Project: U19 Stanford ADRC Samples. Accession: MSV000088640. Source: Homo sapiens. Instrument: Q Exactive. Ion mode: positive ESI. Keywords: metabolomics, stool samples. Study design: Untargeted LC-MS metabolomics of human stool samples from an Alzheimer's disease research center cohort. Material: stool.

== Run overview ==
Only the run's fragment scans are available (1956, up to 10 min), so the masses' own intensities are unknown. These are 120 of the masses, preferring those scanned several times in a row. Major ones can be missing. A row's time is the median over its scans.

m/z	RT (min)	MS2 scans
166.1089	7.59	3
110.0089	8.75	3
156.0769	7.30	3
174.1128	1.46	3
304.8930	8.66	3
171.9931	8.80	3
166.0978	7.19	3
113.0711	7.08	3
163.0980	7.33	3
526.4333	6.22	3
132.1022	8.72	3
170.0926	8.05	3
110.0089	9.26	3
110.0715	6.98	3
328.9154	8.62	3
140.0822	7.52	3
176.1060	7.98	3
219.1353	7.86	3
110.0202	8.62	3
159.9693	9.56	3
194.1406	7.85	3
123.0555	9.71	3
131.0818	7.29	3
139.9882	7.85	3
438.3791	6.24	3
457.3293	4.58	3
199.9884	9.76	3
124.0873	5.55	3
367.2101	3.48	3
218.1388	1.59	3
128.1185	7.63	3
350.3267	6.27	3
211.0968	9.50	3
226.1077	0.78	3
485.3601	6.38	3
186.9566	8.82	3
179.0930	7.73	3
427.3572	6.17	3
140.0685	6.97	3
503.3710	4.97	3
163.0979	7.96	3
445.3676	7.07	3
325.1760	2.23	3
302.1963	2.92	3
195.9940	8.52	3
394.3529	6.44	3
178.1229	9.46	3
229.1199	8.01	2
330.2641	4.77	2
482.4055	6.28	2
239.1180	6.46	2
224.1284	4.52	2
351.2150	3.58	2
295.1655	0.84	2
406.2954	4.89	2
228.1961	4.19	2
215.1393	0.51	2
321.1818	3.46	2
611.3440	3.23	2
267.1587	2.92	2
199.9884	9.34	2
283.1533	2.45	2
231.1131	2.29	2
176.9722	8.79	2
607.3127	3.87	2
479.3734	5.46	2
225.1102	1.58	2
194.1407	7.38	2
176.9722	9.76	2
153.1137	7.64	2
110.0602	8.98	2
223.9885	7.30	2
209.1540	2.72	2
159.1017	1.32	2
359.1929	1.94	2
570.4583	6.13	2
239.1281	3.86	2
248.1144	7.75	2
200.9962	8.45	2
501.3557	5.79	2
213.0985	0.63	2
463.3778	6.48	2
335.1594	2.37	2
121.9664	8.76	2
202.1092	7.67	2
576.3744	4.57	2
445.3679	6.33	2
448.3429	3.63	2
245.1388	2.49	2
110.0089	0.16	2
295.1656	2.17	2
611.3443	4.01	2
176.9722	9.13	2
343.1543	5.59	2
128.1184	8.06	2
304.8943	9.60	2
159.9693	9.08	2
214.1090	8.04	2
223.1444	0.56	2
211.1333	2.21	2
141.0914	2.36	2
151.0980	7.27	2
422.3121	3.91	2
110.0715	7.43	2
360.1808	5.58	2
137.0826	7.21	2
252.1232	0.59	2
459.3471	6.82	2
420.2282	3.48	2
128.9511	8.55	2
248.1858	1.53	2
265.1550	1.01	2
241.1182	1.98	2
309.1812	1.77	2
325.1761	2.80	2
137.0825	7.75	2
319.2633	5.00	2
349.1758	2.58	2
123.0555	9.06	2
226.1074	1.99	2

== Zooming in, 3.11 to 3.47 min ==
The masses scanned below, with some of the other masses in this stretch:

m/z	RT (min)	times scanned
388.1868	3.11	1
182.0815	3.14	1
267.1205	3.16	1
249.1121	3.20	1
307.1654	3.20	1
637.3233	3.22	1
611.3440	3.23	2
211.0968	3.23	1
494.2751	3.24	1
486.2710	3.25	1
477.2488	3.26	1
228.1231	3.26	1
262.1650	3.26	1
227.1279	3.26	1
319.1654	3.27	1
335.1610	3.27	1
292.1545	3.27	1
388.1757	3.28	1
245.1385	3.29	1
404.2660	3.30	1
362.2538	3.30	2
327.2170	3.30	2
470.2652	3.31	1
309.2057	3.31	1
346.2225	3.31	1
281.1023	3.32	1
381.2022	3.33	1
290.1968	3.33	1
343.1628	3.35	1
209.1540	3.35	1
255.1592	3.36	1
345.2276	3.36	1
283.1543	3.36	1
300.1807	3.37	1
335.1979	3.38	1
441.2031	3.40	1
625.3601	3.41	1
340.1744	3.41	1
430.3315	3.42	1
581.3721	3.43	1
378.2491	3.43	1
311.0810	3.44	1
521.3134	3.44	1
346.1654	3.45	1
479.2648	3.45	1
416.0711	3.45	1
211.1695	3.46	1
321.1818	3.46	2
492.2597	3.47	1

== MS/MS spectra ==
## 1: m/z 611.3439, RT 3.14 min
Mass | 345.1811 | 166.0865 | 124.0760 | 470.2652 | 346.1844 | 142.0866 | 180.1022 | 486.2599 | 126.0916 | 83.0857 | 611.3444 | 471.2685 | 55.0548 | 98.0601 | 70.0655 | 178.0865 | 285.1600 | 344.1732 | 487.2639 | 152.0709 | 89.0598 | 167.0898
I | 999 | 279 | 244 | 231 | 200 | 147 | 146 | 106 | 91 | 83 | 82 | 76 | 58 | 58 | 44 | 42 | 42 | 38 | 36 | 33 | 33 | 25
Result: Ion C33H47N4O7+, likely [M+H]+ of C33H46N4O7; structure open. Class: Tetrapyrroles and derivatives.
Structure candidates for C33H46N4O7 [M+H]+, most likely first: CCC1C(C=C2NC(Cc3[nH]c(CC4NC(=O)C(C(C)O)=C4C)c(C)c3CCC(=O)O)=C(CCC(=O)O)C2C)NC(=O)C1C (0.09) | CCC1C(CC2=NC(Cc3[nH]c(CC4NC(=O)C(CCO)=C4C)c(C)c3CCC(=O)O)C(CCC(=O)O)=C2C)NC(=O)C1C (in silico) (0.07) | CCC1=C(C)C(Cc2[nH]c(Cc3[nH]c(CC4NC(=O)C(C)C4CCO)c(C)c3CCC(=O)O)c(CCC(=O)O)c2C)NC1=O (in silico) (0.04) | not listed (0.80)
Assigned peaks: 55.0548: C4H7+ | 70.0655: C4H8N+ | 83.0857: C6H11+ | 98.0601: C5H8NO+ | 124.0760: C7H10NO+ | 126.0916: C7H12NO+ | 142.0866: C7H12NO2+ | 166.0865: C9H12NO2+ | 178.0865: C10H12NO2+ | 180.1022: C10H14NO2+ | 285.1600: C17H21N2O2+ | 345.1811: C19H25N2O4+ | 470.2652: C26H36N3O5+ | 486.2599: C26H36N3O6+ | 611.3444: C33H47N4O7+ precursor

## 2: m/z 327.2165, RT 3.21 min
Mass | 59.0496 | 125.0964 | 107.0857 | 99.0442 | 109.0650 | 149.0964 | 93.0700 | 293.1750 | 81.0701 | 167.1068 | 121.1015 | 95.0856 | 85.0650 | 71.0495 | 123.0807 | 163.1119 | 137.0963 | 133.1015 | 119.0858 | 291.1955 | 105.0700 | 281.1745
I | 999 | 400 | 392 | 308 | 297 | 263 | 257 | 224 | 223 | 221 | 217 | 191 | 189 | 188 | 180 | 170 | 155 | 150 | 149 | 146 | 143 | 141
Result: Neutral losses: 2 H2O to 291.1955, C2H6O to 281.1745. Low-mass fragments fit 163.1119 C11H15O+, 149.0964 C10H13O+, 137.0963 C9H13O+, 133.1015 C10H13+, 125.0964 C8H13O+, 123.0807 C8H11O+, 121.1015 C9H13+, 119.0858 C9H11+, 109.0650 C7H9O+, 107.0857 C8H11+, 105.0700 C8H9+, 99.0442 C5H7O2+, 95.0856 C7H11+, 93.0700 C7H9+, 85.0650 C5H9O+, 81.0701 C6H9+, 71.0495 C4H7O+, 59.0496 C3H7O+.

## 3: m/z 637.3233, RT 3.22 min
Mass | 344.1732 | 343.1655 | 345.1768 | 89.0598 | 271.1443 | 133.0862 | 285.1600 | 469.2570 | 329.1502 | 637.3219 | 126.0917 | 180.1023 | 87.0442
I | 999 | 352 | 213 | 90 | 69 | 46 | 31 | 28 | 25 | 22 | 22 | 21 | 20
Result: Ion formula probably C34H45N4O8+. Another ion of the same compound would help confirm this.
Assigned peaks: 271.1443: C16H19N2O2+ | 343.1655: C19H23N2O4+ | 344.1732: C19H24N2O4+• | 637.3219: C34H45N4O8+ precursor

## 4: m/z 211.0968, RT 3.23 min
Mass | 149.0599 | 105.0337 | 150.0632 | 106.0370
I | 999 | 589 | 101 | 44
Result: Tentatively 2-(2-Hydroxyethoxy)ethyl benzoate, O=C(OCCOCCO)c1ccccc1 or a related isomer (C11H14O4, [M+H]+). Class: Benzene and substituted derivatives.
Structure candidates for C11H14O4 [M+H]+, most likely first: 2-(2-Hydroxyethoxy)ethyl benzoate, O=C(OCCOCCO)c1ccccc1 (0.44) | not listed (0.56)
Assigned peaks: 105.0337: C7H5O+ | 149.0599: C9H9O2+ (C2H6O2 lost)

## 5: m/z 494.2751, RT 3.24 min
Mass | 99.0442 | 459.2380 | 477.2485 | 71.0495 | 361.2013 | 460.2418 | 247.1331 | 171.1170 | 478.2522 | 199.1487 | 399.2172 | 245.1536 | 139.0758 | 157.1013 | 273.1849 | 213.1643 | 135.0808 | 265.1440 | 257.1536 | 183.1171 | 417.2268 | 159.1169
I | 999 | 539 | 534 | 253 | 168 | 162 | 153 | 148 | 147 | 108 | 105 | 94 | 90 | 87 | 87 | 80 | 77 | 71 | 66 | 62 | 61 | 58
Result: Ion C26H40NO8+, likely [M+NH4]+ of C26H36O8; structure open.
Assigned peaks: 71.0495: C4H7O+ | 99.0442: C5H7O2+ | 135.0808: C9H11O+ | 139.0758: C8H11O2+ | 157.1013: C12H13+ | 159.1169: C12H15+ | 171.1170: C13H15+ | 183.1171: C14H15+ | 199.1487: C15H19+ | 213.1643: C16H21+ | 245.1536: C16H21O2+ | 247.1331: C15H19O3+ | 257.1536: C17H21O2+ | 265.1440: C15H21O4+ | 273.1849: C18H25O2+ | 361.2013: C21H29O5+ | 399.2172: C24H31O5+ | 417.2268: C24H33O6+ (C2H7NO2 lost) | 459.2380: C26H35O7+ (H2O + NH3 lost) | 477.2485: C26H37O8+ (NH3 lost)

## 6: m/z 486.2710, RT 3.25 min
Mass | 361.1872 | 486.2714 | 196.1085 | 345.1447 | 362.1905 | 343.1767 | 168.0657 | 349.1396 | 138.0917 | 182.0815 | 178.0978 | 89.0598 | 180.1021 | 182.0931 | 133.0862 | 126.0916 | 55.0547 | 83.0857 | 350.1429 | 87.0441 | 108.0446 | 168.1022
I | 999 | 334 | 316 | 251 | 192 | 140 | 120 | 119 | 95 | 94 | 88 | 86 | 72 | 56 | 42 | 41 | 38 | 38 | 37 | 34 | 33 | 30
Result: Low-mass fragments fit 168.0657 C8H10NO3+, 138.0917 C8H12NO+, 89.0598 C4H9O2+.

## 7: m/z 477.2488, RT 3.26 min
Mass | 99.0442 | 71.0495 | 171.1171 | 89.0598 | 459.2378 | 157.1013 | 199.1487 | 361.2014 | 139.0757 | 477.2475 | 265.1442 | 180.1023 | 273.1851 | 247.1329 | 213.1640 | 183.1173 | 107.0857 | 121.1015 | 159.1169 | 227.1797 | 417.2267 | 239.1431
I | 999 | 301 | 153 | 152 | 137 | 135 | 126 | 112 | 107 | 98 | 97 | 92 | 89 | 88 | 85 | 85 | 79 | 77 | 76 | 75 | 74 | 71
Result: Appears at about the same time as scan 5, and the two masses fit one molecule, C26H36O8, as [M+NH4]+ there and [M+H]+ here. So this ion is probably C26H37O8+.
Assigned peaks: 71.0495: C4H7O+ | 89.0598: C4H9O2+ | 99.0442: C5H7O2+ | 107.0857: C8H11+ | 121.1015: C9H13+ | 139.0757: C8H11O2+ | 157.1013: C12H13+ | 159.1169: C12H15+ | 171.1171: C13H15+ | 183.1173: C14H15+ | 199.1487: C15H19+ | 213.1640: C16H21+ | 227.1797: C17H23+ | 239.1431: C17H19O+ | 247.1329: C15H19O3+ | 265.1442: C15H21O4+ | 273.1851: C18H25O2+ | 361.2014: C21H29O5+ | 417.2267: C24H33O6+ (C2H4O2 lost) | 459.2378: C26H35O7+ (H2O lost) | 477.2475: C26H37O8+ precursor

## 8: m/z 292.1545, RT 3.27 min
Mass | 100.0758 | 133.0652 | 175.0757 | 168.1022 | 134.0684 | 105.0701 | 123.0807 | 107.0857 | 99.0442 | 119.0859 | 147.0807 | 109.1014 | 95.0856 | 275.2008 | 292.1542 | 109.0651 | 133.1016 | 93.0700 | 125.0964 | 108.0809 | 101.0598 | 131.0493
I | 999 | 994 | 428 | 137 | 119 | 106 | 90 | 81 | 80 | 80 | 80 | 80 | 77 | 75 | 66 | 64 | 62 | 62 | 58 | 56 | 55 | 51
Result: Ion formula C16H22NO4+; adduct and structure open.
Assigned peaks: 93.0700: C7H9+ | 95.0856: C7H11+ | 99.0442: C5H7O2+ | 100.0758: C5H10NO+ | 101.0598: C5H9O2+ | 105.0701: C8H9+ | 107.0857: C8H11+ | 108.0809: C7H10N+ | 109.0651: C7H9O+ | 109.1014: C8H13+ | 119.0859: C9H11+ | 123.0807: C8H11O+ | 125.0964: C8H13O+ | 131.0493: C9H7O+ | 133.0652: C9H9O+ | 133.1016: C10H13+ | 147.0807: C10H11O+ | 168.1022: C9H14NO2+ | 175.0757: C11H11O2+ | 292.1542: C16H22NO4+ precursor

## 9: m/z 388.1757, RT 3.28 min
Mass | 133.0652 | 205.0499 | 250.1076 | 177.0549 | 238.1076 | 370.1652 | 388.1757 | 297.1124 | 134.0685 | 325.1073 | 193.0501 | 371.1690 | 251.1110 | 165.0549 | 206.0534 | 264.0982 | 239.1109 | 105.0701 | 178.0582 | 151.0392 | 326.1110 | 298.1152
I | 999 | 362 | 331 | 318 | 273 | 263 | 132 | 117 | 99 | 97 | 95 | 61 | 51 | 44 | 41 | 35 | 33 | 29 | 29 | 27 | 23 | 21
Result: Ion formula probably C21H26NO6+.
Assigned peaks: 133.0652: C9H9O+ | 165.0549: C9H9O3+ | 177.0549: C10H9O3+ | 193.0501: C10H9O4+ | 205.0499: C11H9O4+ | 238.1076: C12H16NO4+ | 250.1076: C13H16NO4+ | 297.1124: C18H17O4+ (C3H9NO2 lost) | 325.1073: C19H17O5+ | 370.1652: C21H24NO5+ (H2O lost) | 388.1757: C21H26NO6+ precursor

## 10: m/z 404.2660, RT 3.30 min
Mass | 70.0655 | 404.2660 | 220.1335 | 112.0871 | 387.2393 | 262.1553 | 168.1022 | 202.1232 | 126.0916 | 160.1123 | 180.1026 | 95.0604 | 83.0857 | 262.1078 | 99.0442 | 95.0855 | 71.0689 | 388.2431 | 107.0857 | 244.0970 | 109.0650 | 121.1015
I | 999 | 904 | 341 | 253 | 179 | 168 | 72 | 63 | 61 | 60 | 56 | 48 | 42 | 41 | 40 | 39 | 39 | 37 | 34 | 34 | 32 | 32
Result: Ion C21H34N5O3+, likely [M+H]+ of C21H33N5O3; structure open.
Assigned peaks: 70.0655: C4H8N+ | 83.0857: C6H11+ | 95.0604: C5H7N2+ | 99.0442: C5H7O2+ | 112.0871: C5H10N3+ | 126.0916: C7H12NO+ | 160.1123: C11H14N+ | 168.1022: C9H14NO2+ | 180.1026: C10H14NO2+ | 202.1232: C13H16NO+ | 220.1335: C13H18NO2+ | 262.1553: C14H20N3O2+ | 387.2393: C21H31N4O3+ (NH3 lost) | 404.2660: C21H34N5O3+ precursor

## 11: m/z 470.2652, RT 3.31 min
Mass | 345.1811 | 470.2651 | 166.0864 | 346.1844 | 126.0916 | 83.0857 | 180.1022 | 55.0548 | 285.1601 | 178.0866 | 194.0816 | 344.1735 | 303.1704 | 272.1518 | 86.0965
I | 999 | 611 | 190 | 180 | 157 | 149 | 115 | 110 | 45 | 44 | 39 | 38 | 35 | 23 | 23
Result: Ion formula probably C26H36N3O5+. May be an in-source fragment.
Assigned peaks: 55.0548: C4H7+ | 83.0857: C6H11+ | 126.0916: C7H12NO+ | 166.0864: C9H12NO2+ | 178.0866: C10H12NO2+ | 180.1022: C10H14NO2+ | 285.1601: C17H21N2O2+ | 345.1811: C19H25N2O4+ | 470.2651: C26H36N3O5+ precursor

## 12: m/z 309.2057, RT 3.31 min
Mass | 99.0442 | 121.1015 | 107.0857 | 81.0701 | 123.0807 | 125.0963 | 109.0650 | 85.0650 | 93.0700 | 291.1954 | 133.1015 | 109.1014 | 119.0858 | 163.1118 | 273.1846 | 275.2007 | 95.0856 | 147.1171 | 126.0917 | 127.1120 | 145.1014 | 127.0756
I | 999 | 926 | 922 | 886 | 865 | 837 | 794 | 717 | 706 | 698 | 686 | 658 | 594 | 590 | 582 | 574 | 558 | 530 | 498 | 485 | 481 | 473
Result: Ion formula C18H29O4+; adduct and structure open.
Assigned peaks: 81.0701: C6H9+ | 85.0650: C5H9O+ | 93.0700: C7H9+ | 95.0856: C7H11+ | 99.0442: C5H7O2+ | 107.0857: C8H11+ | 109.0650: C7H9O+ | 109.1014: C8H13+ | 119.0858: C9H11+ | 121.1015: C9H13+ | 123.0807: C8H11O+ | 125.0963: C8H13O+ | 127.0756: C7H11O2+ | 127.1120: C8H15O+ | 133.1015: C10H13+ | 145.1014: C11H13+ | 147.1171: C11H15+ | 163.1118: C11H15O+ | 273.1846: C18H25O2+ (2 H2O lost) | 291.1954: C18H27O3+ (H2O lost)

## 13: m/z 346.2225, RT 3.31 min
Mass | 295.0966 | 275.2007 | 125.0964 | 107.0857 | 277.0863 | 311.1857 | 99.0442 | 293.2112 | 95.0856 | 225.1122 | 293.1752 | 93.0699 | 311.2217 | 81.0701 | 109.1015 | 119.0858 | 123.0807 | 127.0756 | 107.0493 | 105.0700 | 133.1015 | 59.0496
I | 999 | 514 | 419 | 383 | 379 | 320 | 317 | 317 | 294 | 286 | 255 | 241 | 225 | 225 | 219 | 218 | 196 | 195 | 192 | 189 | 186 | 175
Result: Ion C17H32NO6+, likely [M+NH4]+ of C17H28O6; structure open. A better scan would help confirm this.
Assigned peaks: 59.0496: C3H7O+ | 81.0701: C6H9+ | 93.0699: C7H9+ | 95.0856: C7H11+ | 99.0442: C5H7O2+ | 105.0700: C8H9+ | 107.0493: C7H7O+ | 107.0857: C8H11+ | 109.1015: C8H13+ | 119.0858: C9H11+ | 123.0807: C8H11O+ | 125.0964: C8H13O+ | 127.0756: C7H11O2+ | 133.1015: C10H13+ | 293.1752: C17H25O4+ (2 H2O + NH3 lost) | 311.1857: C17H27O5+ (H2O + NH3 lost)

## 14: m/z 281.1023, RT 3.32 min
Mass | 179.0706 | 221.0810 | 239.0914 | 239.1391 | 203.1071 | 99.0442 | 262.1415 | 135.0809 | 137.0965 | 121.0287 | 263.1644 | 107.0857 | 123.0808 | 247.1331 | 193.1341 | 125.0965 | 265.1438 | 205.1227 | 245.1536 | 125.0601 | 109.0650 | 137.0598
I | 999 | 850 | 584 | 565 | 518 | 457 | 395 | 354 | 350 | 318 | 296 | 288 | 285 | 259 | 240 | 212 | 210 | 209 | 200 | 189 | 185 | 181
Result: Ion formula C14H17O6+; adduct and structure open.
Assigned peaks: 99.0442: C5H7O2+ | 107.0857: C8H11+ | 109.0650: C7H9O+ | 121.0287: C7H5O2+ | 123.0808: C8H11O+ | 125.0601: C7H9O2+ | 125.0965: C8H13O+ | 135.0809: C9H11O+ | 137.0598: C8H9O2+ | 137.0965: C9H13O+ | 179.0706: C10H11O3+ | 203.1071: C13H15O2+ (CH2O4 lost) | 221.0810: C12H13O4+ (C2H4O2 lost) | 239.0914: C12H15O5+ (C2H2O lost)

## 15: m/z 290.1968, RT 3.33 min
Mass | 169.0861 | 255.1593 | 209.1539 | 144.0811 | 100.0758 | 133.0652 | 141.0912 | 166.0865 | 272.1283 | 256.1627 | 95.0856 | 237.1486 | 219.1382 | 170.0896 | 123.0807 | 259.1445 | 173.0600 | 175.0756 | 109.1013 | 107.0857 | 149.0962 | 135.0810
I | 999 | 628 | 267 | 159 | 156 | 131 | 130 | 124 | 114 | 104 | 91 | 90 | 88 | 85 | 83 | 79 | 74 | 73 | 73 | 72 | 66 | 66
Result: Ion C14H28NO5+, likely [M+NH4]+ of C14H24O5; structure open.
Assigned peaks: 95.0856: C7H11+ | 107.0857: C8H11+ | 109.1013: C8H13+ | 123.0807: C8H11O+ | 133.0652: C9H9O+ | 135.0810: C9H11O+ | 141.0912: C8H13O2+ | 149.0962: C10H13O+ | 209.1539: C13H21O2+ | 219.1382: C14H19O2+ | 237.1486: C14H21O3+ (2 H2O + NH3 lost) | 255.1593: C14H23O4+ (H2O + NH3 lost)

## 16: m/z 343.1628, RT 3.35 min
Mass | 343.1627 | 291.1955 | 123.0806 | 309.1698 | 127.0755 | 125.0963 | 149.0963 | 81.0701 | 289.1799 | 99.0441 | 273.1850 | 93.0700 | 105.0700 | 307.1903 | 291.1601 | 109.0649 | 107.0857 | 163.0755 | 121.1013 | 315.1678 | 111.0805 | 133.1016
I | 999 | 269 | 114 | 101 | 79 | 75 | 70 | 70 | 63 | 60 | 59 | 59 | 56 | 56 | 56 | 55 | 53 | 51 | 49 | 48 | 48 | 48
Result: Ion formula probably C17H24N2NaO4+.
Structure candidates for C17H24N2O4 [M+Na]+, most likely first: COC(=O)C(Cc1ccccc1)NC(=O)C(CC(C)C)NC=O (0.19) | not listed (0.81)
Assigned peaks: 81.0701: C6H9+ | 93.0700: C7H9+ | 99.0441: C5H7O2+ | 105.0700: C8H9+ | 107.0857: C8H11+ | 109.0649: C7H9O+ | 111.0805: C7H11O+ | 121.1013: C9H13+ | 123.0806: C8H11O+ | 125.0963: C8H13O+ | 127.0755: C7H11O2+ | 133.1016: C10H13+ | 149.0963: C10H13O+ | 163.0755: C10H11O2+ | 291.1601: C17H23O4+ (HN2Na lost) | 315.1678: C16H24N2NaO3+ (CO lost) | 343.1627: C17H24N2NaO4+ precursor

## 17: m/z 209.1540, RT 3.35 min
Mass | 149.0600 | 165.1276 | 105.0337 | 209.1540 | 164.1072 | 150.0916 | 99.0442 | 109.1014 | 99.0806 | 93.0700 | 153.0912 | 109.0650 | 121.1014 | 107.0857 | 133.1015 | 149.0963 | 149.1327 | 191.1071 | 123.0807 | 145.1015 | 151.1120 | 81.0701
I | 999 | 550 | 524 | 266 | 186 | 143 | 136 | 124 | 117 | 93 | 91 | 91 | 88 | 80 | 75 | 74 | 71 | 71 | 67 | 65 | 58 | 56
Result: Ion C13H21O2+, likely [M+H]+ of C13H20O2; structure open.
Assigned peaks: 81.0701: C6H9+ | 93.0700: C7H9+ | 99.0442: C5H7O2+ | 99.0806: C6H11O+ | 105.0337: C7H5O+ | 107.0857: C8H11+ | 109.0650: C7H9O+ | 109.1014: C8H13+ | 121.1014: C9H13+ (C4H8O2 lost) | 123.0807: C8H11O+ (C5H10O lost) | 133.1015: C10H13+ (C3H8O2 lost) | 145.1015: C11H13+ | 149.0963: C10H13O+ (C3H8O lost) | 149.1327: C11H17+ (C2H4O2 lost) | 151.1120: C10H15O+ (C3H6O lost) | 153.0912: C9H13O2+ (C4H8 lost) | 165.1276: C11H17O+ (C2H4O lost) | 209.1540: C13H21O2+ precursor

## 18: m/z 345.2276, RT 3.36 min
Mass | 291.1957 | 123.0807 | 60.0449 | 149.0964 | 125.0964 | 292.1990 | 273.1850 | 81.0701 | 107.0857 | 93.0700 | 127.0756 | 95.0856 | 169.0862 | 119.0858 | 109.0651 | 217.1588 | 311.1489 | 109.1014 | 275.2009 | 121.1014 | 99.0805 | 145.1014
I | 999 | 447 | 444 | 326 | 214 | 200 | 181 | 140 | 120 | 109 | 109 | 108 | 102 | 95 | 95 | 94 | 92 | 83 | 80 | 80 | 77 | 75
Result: Ion C18H33O6+, likely [M+H]+ of C18H32O6; structure open.
Structure candidates for C18H32O6 [M+H]+, most likely first: delta14-10-PhytoF, CCC(O)C=CC1OC(C(O)CCCCCCCC(=O)O)CC1O (0.06) | FA 18:2+4O, CCC(O)C1CC(O)C(C=CC(O)CCCCCCCC(=O)O)O1 (0.05) | delta14-9-PhytoF, CCC(O)C=CC(O)C1CC(O)C(CCCCCCCC(=O)O)O1 (0.04) | not listed (0.85)
Assigned peaks: 81.0701: C6H9+ | 93.0700: C7H9+ | 95.0856: C7H11+ | 99.0805: C6H11O+ | 107.0857: C8H11+ | 109.0651: C7H9O+ | 109.1014: C8H13+ | 119.0858: C9H11+ | 121.1014: C9H13+ | 123.0807: C8H11O+ | 125.0964: C8H13O+ | 127.0756: C7H11O2+ | 145.1014: C11H13+ | 149.0964: C10H13O+ | 169.0862: C9H13O3+ | 217.1588: C15H21O+ | 273.1850: C18H25O2+ | 291.1957: C18H27O3+ (3 H2O lost)

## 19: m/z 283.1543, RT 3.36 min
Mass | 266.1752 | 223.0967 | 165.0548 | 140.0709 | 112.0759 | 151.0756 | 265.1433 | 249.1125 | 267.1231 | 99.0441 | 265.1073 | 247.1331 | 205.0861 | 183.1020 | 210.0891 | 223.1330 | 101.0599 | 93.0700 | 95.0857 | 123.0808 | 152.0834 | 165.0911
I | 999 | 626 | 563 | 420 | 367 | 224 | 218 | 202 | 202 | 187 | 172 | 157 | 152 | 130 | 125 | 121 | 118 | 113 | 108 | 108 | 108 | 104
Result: Ion C15H23O5+, likely [M+H]+ of C15H22O5; structure open.
Assigned peaks: 93.0700: C7H9+ | 95.0857: C7H11+ | 99.0441: C5H7O2+ | 101.0599: C5H9O2+ | 123.0808: C8H11O+ | 151.0756: C9H11O2+ | 152.0834: C9H12O2+• | 165.0548: C9H9O3+ | 165.0911: C10H13O2+ | 183.1020: C10H15O3+ | 205.0861: C12H13O3+ | 210.0891: C11H14O4+• | 223.0967: C12H15O4+ (C3H8O lost) | 223.1330: C13H19O3+ (C2H4O2 lost) | 247.1331: C15H19O3+ (2 H2O lost) | 249.1125: C14H17O4+ | 265.1433: C15H21O4+ (H2O lost) | 267.1231: C14H19O5+ (CH4 lost)

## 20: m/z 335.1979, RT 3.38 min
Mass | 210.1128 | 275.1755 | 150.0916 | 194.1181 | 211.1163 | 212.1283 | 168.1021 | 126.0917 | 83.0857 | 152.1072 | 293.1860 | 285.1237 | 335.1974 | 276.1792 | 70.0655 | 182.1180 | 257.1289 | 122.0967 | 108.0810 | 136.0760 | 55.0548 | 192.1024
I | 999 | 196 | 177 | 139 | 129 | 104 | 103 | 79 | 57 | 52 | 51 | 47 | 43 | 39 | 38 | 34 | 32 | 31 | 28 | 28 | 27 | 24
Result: Ranked ion formulas (unconfirmed): C18H27N2O4+, score 0.60. The first would be C18H26N2O4 as [M+H]+. Under C18H27N2O4+: fragment formulas: 293.1860 C16H25N2O3+, 275.1755 C16H23N2O2+, 212.1283 C11H18NO3+, 210.1128 C11H16NO3+, 194.1181 C11H16NO2+, 168.1021 C9H14NO2+, 152.1072 C9H14NO+, 150.0916 C9H12NO+, 126.0917 C7H12NO+, 83.0857 C6H11+.

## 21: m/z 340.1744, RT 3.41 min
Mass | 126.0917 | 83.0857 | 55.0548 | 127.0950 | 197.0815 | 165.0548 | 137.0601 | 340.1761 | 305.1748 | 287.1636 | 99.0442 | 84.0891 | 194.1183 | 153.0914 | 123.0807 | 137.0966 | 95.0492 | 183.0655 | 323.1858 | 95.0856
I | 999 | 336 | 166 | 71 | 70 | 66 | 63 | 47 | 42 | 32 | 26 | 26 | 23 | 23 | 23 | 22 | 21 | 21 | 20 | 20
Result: Ion formula probably C17H26NO6+.
Assigned peaks: 55.0548: C4H7+ | 83.0857: C6H11+ | 126.0917: C7H12NO+ | 137.0601: C8H9O2+ | 165.0548: C9H9O3+ | 197.0815: C10H13O4+ | 340.1761: C17H26NO6+ precursor

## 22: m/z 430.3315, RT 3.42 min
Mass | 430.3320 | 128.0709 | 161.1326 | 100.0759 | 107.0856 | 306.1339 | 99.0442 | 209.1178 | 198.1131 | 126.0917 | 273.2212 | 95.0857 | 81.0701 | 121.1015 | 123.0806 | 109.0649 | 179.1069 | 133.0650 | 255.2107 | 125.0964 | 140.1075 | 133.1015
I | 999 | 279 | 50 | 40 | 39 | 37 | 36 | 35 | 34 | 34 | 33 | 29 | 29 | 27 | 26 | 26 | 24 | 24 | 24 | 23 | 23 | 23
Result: Ion formula probably C27H44NO3+. A better scan would help confirm this.
Assigned peaks: 81.0701: C6H9+ | 95.0857: C7H11+ | 99.0442: C5H7O2+ | 100.0759: C5H10NO+ | 107.0856: C8H11+ | 109.0649: C7H9O+ | 121.1015: C9H13+ | 123.0806: C8H11O+ | 125.0964: C8H13O+ | 126.0917: C7H12NO+ | 128.0709: C6H10NO2+ | 133.0650: C9H9O+ | 133.1015: C10H13+ | 140.1075: C8H14NO+ | 161.1326: C12H17+ | 179.1069: C11H15O2+ | 198.1131: C10H16NO3+ | 209.1178: C12H17O3+ | 255.2107: C19H27+ | 273.2212: C19H29O+ | 430.3320: C27H44NO3+ precursor

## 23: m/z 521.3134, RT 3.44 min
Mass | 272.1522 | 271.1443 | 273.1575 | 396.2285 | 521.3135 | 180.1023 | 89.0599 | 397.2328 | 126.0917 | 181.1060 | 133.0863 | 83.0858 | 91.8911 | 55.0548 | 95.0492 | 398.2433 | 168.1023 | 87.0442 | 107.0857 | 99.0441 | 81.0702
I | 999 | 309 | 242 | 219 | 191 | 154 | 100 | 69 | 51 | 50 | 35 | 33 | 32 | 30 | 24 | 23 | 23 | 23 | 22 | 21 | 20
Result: Low-mass fragments fit 126.0917 C7H12NO+, 89.0599 C4H9O2+.

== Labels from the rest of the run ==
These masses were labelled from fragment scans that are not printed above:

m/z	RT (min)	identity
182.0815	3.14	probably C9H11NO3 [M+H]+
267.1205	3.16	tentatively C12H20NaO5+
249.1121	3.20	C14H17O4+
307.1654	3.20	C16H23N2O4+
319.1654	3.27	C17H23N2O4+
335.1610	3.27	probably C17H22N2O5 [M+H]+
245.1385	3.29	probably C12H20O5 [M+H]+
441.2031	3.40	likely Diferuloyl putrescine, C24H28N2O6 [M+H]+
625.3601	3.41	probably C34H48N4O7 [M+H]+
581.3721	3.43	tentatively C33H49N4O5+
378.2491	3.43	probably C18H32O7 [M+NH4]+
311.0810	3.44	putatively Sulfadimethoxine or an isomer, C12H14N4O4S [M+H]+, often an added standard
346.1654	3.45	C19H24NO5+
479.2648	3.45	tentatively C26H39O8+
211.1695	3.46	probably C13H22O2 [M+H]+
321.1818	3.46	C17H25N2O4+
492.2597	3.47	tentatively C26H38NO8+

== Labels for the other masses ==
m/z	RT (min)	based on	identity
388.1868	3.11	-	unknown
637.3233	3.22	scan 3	tentatively C34H45N4O8+
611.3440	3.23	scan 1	probably C33H46N4O7 [M+H]+
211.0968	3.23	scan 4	tentatively 2-(2-Hydroxyethoxy)ethyl benzoate or an isomer, C11H14O4 [M+H]+, usually a lab contaminant
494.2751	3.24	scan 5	probably C26H36O8 [M+NH4]+
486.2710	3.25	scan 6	unknown
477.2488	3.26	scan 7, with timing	probably [M+H]+ of the molecule that gives 494.2751 (C26H36O8)
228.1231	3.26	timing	probably [M+NH4]+ of the molecule that gives 211.0968 (tentatively 2-(2-Hydroxyethoxy)ethyl benzoate or an isomer), usually a lab contaminant
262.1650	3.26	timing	probably [M+NH4]+ of the molecule that gives 245.1385 (C12H20O5)
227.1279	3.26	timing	probably [M+H-H2O]+ of the molecule that gives 245.1385 (C12H20O5)
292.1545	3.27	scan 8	C16H22NO4+
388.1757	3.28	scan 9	tentatively C21H26NO6+
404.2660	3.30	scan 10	probably C21H33N5O3 [M+H]+
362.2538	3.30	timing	probably [M+NH4]+ of the molecule that gives 345.2276 (C18H32O6)
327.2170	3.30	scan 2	unknown
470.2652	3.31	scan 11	tentatively C26H36N3O5+
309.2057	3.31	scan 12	C18H29O4+
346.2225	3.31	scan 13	probably C17H28O6 [M+NH4]+
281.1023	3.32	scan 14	C14H17O6+
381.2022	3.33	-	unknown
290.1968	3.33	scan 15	probably C14H24O5 [M+NH4]+
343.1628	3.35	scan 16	tentatively C17H24N2NaO4+
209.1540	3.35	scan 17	probably C13H20O2 [M+H]+
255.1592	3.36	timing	probably [M+H-H2O]+ of the molecule that gives 290.1968 (C14H24O5)
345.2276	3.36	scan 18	probably C18H32O6 [M+H]+
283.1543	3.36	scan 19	probably C15H22O5 [M+H]+
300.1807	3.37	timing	probably [M+NH4]+ of the molecule that gives 283.1543 (C15H22O5)
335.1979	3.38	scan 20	unknown
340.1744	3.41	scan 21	tentatively C17H26NO6+
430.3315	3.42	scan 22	tentatively C27H44NO3+
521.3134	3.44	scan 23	unknown
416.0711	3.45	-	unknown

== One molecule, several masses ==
- At 3.23 min, 2 masses probably come from one molecule, tentatively 2-(2-Hydroxyethoxy)ethyl benzoate or an isomer (C11H14O4), usually a lab contaminant: 211.0968 [M+H]+ and 228.1231 [M+NH4]+.
- At 3.24 min, 2 masses probably come from one molecule, C26H36O8: 494.2751 [M+NH4]+ and 477.2488 [M+H]+.
- At 3.29 min, 3 masses probably come from one molecule, C12H20O5: 245.1385 [M+H]+, 262.1650 [M+NH4]+ and 227.1279 [M+H-H2O]+.
- At 3.33 min, 2 masses probably come from one molecule, C14H24O5: 290.1968 [M+NH4]+ and 255.1592 [M+H-H2O]+.
- At 3.36 min, 2 masses probably come from one molecule, C18H32O6: 345.2276 [M+H]+ and 362.2538 [M+NH4]+.
- At 3.36 min, 2 masses probably come from one molecule, C15H22O5: 283.1543 [M+H]+ and 300.1807 [M+NH4]+.